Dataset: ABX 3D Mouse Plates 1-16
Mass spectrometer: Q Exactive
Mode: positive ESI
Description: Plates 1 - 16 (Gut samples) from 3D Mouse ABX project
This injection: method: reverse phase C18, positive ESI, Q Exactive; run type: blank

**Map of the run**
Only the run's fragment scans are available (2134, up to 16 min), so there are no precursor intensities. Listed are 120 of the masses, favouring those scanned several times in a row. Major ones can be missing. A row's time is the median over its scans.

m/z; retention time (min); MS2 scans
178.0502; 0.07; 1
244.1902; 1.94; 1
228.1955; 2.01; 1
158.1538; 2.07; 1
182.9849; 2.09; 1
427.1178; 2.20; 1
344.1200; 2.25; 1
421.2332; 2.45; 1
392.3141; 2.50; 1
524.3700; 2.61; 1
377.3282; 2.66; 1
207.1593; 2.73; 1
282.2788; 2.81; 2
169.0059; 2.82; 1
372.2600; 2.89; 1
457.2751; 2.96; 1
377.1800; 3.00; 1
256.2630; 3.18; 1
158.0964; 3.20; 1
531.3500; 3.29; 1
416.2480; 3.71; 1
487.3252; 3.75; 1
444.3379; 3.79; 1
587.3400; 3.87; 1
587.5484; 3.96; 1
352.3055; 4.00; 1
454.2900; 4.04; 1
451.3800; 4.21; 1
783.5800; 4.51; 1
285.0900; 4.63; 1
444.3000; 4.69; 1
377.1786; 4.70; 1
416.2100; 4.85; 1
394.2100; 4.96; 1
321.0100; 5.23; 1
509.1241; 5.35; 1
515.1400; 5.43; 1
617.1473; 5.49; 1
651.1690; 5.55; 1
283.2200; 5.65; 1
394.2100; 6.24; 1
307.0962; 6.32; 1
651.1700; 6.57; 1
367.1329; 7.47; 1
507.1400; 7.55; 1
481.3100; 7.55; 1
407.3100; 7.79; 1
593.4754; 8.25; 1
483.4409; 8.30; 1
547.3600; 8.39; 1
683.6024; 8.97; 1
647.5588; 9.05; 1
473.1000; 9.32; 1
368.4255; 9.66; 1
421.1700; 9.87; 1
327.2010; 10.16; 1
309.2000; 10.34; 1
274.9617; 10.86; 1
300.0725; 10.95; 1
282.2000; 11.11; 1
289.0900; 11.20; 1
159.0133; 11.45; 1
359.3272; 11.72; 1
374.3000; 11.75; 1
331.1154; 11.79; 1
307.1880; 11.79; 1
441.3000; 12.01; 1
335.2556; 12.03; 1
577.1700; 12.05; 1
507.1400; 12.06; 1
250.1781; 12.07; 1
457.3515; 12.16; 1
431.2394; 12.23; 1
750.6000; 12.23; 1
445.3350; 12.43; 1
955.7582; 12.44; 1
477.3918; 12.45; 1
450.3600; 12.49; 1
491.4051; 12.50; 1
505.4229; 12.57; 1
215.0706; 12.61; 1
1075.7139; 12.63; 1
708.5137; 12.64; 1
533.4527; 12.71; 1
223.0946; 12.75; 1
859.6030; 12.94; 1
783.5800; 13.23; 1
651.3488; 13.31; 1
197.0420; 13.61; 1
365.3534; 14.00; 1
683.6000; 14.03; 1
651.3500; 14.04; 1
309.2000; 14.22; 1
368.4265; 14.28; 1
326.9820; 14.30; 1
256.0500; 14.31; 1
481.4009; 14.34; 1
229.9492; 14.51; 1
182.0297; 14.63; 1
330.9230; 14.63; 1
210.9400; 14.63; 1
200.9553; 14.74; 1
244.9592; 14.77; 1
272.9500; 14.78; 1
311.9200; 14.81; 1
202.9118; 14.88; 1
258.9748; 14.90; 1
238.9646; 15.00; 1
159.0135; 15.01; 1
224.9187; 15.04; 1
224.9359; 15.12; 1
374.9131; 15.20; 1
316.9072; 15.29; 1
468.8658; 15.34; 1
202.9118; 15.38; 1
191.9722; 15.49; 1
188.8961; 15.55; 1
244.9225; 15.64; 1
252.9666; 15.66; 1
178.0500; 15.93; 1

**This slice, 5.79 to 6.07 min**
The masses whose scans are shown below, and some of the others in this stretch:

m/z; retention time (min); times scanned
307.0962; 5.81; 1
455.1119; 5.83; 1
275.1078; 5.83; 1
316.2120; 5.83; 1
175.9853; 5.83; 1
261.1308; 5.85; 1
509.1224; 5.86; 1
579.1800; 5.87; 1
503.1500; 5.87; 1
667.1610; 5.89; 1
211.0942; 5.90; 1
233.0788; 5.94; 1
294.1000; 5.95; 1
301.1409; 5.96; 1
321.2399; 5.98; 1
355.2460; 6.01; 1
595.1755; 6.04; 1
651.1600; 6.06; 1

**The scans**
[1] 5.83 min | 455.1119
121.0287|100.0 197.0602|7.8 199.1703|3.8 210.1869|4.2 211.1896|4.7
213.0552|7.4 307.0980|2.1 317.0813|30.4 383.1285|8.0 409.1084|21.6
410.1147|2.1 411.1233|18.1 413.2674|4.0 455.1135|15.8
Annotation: Tentative composition C27H19O7+. (p = 0.53).
Assigned peaks:
  m/z 197.0602 C13H9O2+
  m/z 213.0552 C13H9O3+
  m/z 317.0813 C20H13O4+ (C7H6O3 lost)
  m/z 383.1285 C25H19O4+ (C2O3 lost)
  m/z 409.1084 C26H17O5+ (CH2O2 lost)
  m/z 411.1233 C26H19O5+ (CO2 lost)
  m/z 455.1135 C27H19O7+ (precursor)

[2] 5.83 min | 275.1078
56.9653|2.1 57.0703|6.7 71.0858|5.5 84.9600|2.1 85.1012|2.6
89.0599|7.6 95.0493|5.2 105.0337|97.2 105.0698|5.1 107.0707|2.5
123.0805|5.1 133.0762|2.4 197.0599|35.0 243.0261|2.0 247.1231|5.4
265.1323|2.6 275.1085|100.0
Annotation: Neutral losses: C6H6 to 197.0599. Fragments with one fitting formula: 105.0698 C8H9+, 89.0599 C4H9O2+, 71.0858 C5H11+, 57.0703 C4H9+. Ranked ion formulas (unconfirmed): C19H15O2+ 0.24. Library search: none.

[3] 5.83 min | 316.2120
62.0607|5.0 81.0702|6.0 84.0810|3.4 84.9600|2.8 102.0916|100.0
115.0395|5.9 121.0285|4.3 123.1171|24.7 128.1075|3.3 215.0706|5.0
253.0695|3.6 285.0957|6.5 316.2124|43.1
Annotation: Ion C16H30NO5+, likely [M+H]+ of C16H29NO5; structure open. (p = 0.89). Class: Fatty Acyls.
Assigned peaks:
  m/z 62.0607 C2H8NO+
  m/z 81.0702 C6H9+
  m/z 102.0916 C5H12NO+
  m/z 115.0395 C5H7O3+
  m/z 123.1171 C9H15+ (C7H15NO5 lost)
  m/z 316.2124 C16H30NO5+ (precursor)
Ranked candidates for C16H29NO5 [M+H]+:
  COC(=O)CCC(=O)OCCN1C(C)(C)CC(O)CC1(C)C (11%)
  CC1(C)CC(OC(=O)CCCC(=O)O)CC(C)(C)N1CCO (in silico) (3%)
  COC(=O)CCC(=O)OC1CC(C)(C)N(CCO)C(C)(C)C1 (in silico) (3%)
  something else (83%)

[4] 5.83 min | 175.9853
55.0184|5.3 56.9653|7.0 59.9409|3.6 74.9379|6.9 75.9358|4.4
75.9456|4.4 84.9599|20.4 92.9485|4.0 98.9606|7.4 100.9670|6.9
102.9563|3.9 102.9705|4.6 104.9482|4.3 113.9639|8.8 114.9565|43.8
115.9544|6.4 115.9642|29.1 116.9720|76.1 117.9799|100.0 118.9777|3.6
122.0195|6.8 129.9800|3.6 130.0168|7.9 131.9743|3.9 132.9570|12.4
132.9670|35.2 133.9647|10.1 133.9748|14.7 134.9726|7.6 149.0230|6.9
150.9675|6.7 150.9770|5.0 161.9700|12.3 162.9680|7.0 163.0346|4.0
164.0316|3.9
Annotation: Likely inorganic or metal-containing ion. (p = 0.80)

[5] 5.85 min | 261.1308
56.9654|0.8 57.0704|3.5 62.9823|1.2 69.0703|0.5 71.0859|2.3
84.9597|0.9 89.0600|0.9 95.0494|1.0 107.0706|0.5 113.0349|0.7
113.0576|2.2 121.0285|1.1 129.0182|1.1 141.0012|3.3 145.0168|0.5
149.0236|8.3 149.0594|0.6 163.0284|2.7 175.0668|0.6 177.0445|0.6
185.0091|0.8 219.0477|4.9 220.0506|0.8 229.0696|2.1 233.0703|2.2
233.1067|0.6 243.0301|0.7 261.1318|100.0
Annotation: Reads as calcium adduct ion (CaC10H25N2OS+). (p = 0.57)

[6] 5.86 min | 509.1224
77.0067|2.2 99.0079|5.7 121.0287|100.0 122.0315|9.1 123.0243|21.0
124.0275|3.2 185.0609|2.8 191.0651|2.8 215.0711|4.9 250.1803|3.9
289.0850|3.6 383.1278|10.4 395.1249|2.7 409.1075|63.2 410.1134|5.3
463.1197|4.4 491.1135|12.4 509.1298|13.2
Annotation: Neutral losses: H2O to 491.1135. Ranked ion formulas (unconfirmed): C22H25N2O10S+ 0.63. If right, neutral C22H24N2O10S, [M+H]+. Assuming C22H25N2O10S+: fragment formulas: 491.1135 C22H23N2O9S+, 463.1197 C21H23N2O8S+, 409.1075 C18H21N2O7S+, 99.0079 C4H3O3+. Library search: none.

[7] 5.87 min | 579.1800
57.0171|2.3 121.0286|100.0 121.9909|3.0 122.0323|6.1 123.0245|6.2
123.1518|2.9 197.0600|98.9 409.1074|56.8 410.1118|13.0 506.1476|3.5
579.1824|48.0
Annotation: Tentative composition C38H27O6+. (p = 0.51).
Assigned peaks:
  m/z 197.0600 C13H9O2+
  m/z 409.1074 C26H17O5+ (C12H10O lost)
  m/z 579.1824 C38H27O6+ (precursor)

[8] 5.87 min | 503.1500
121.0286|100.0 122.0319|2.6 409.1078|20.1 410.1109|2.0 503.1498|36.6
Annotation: Ion C32H23O6+, likely [M+H]+ of C32H22O6; structure open. (p = 0.89). Class: Benzene and substituted derivatives.
Assigned peaks:
  m/z 409.1078 C26H17O5+ (C6H6O lost)
  m/z 503.1498 C32H23O6+ (precursor)

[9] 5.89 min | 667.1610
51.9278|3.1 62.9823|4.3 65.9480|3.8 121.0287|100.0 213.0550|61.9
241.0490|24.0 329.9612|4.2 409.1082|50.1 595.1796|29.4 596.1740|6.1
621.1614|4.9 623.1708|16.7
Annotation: Neutral losses: CO2 to 623.1708. Ranked ion formulas (unconfirmed): C20H37N4O17P2+ 0.19; C31H32NaO15+ 0.19. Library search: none.

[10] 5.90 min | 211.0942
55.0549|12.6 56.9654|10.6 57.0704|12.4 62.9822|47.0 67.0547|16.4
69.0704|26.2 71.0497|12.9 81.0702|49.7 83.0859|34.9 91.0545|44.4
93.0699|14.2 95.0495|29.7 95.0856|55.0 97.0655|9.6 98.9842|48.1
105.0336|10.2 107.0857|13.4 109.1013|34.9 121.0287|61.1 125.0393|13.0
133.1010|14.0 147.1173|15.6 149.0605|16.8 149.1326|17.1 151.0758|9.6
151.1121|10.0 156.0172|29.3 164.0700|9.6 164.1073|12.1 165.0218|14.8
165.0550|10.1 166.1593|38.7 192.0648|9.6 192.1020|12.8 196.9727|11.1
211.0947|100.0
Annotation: Tentative composition C9H16NaO4+. The call may need more than this one scan. (p = 0.72).
Assigned peaks:
  m/z 55.0549 C4H7+ (C5H9NaO4 lost)
  m/z 57.0704 C4H9+ (C5H7NaO4 lost)
  m/z 67.0547 C5H7+ (C4H9NaO4 lost)
  m/z 69.0704 C5H9+ (C4H7NaO4 lost)
  m/z 71.0497 C4H7O+ (C5H9NaO3 lost)
  m/z 81.0702 C6H9+ (C3H7NaO4 lost)
  m/z 83.0859 C6H11+ (C3H5NaO4 lost)
  m/z 91.0545 C7H7+
  m/z 93.0699 C7H9+
  m/z 95.0495 C6H7O+
  m/z 95.0856 C7H11+ (C2H5NaO4 lost)
  m/z 97.0655 C6H9O+ (C3H7NaO3 lost)
  m/z 105.0336 C7H5O+
  m/z 107.0857 C8H11+
  m/z 109.1013 C8H13+ (CH3NaO4 lost)
  m/z 151.0758 C9H11O2+
  m/z 211.0947 C9H16NaO4+ (precursor)

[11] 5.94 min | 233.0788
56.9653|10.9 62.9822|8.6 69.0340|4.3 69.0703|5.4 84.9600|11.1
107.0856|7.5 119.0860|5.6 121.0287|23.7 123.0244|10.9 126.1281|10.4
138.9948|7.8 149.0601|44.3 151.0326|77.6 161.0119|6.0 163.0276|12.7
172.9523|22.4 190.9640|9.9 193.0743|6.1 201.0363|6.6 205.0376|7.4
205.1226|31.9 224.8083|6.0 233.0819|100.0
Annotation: Fragments with one fitting formula: 119.0860 C9H11+, 107.0856 C8H11+, 69.0703 C5H9+, 69.0340 C4H5O+. No formula scored well. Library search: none.

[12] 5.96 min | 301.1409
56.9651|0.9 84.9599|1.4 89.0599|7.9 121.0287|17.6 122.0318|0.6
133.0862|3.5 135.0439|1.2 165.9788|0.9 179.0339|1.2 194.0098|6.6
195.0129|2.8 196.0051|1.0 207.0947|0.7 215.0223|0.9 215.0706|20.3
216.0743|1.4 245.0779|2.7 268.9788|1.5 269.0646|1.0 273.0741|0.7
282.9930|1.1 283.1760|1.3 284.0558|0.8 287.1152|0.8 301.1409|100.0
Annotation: Ion C16H22NaO4+, likely [M+Na]+ of C16H22O4; structure open. (p = 0.94).
Assigned peaks:
  m/z 135.0439 C8H7O2+ (C8H15NaO2 lost)
  m/z 179.0339 C9H7O4+ (C7H15Na lost)
  m/z 245.0779 C12H14NaO4+ (C4H8 lost)
  m/z 301.1409 C16H22NaO4+ (precursor)
Ranked candidates for C16H22O4 [M+Na]+:
  Dibutyl phthalate, CCCCOC(=O)c1ccccc1C(=O)OCCCC (22%)
  Diisobutyl phthalate, CC(C)COC(=O)c1ccccc1C(=O)OCC(C)C (4%)
  something else (74%)

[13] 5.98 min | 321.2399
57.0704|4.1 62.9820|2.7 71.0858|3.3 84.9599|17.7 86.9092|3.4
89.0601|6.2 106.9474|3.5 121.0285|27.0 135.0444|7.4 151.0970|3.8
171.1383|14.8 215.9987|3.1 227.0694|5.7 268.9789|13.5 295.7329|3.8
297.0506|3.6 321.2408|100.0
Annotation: Fragments with one fitting formula: 89.0601 C4H9O2+, 71.0858 C5H11+, 57.0704 C4H9+. Commonly read as 89.0601 (polyethylene glycol unit), though other structures fit. No formula scored well. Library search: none.

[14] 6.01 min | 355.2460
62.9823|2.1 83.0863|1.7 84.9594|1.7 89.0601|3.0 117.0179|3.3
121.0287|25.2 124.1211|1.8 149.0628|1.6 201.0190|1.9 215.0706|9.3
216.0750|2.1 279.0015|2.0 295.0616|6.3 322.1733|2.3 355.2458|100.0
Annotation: Fragments with one fitting formula: 89.0601 C4H9O2+, 83.0863 C6H11+. No formula scored well. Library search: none.

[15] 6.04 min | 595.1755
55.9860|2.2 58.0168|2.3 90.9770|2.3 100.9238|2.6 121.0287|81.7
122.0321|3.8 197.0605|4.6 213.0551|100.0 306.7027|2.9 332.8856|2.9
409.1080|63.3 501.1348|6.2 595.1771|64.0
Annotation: Tentative composition C38H27O7+. (p = 0.58).
Assigned peaks:
  m/z 197.0605 C13H9O2+
  m/z 213.0551 C13H9O3+
  m/z 409.1080 C26H17O5+ (C12H10O2 lost)
  m/z 501.1348 C32H21O6+ (C6H6O lost)
  m/z 595.1771 C38H27O7+ (precursor)

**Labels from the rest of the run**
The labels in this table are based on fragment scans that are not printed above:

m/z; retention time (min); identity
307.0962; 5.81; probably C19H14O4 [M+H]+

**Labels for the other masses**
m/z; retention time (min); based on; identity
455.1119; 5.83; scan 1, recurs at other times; tentatively C27H19O7+ (perhaps background, or a peak's tail)
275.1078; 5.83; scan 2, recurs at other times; unassigned (perhaps background, or a peak's tail)
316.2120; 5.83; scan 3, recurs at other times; probably C16H29NO5 [M+H]+ (perhaps background, or a peak's tail)
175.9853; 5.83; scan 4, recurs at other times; probably an inorganic or metal-containing ion (perhaps background, or a peak's tail)
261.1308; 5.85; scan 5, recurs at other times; probably a calcium adduct ion (perhaps background, or a peak's tail)
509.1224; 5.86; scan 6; unassigned
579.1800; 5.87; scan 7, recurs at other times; tentatively C38H27O6+ (perhaps background, or a peak's tail)
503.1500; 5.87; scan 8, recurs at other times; probably C32H22O6 [M+H]+ (perhaps background, or a peak's tail)
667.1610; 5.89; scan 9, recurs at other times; unassigned (perhaps background, or a peak's tail)
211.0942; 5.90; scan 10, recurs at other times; tentatively C9H16NaO4+ (perhaps background, or a peak's tail)
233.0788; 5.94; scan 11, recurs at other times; unassigned (perhaps background, or a peak's tail)
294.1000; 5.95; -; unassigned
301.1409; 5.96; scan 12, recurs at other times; probably C16H22O4 [M+Na]+ (perhaps background, or a peak's tail)
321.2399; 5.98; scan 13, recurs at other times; unassigned (perhaps background, or a peak's tail)
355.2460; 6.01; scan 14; unassigned
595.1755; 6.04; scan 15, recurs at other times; tentatively C38H27O7+ (perhaps background, or a peak's tail)
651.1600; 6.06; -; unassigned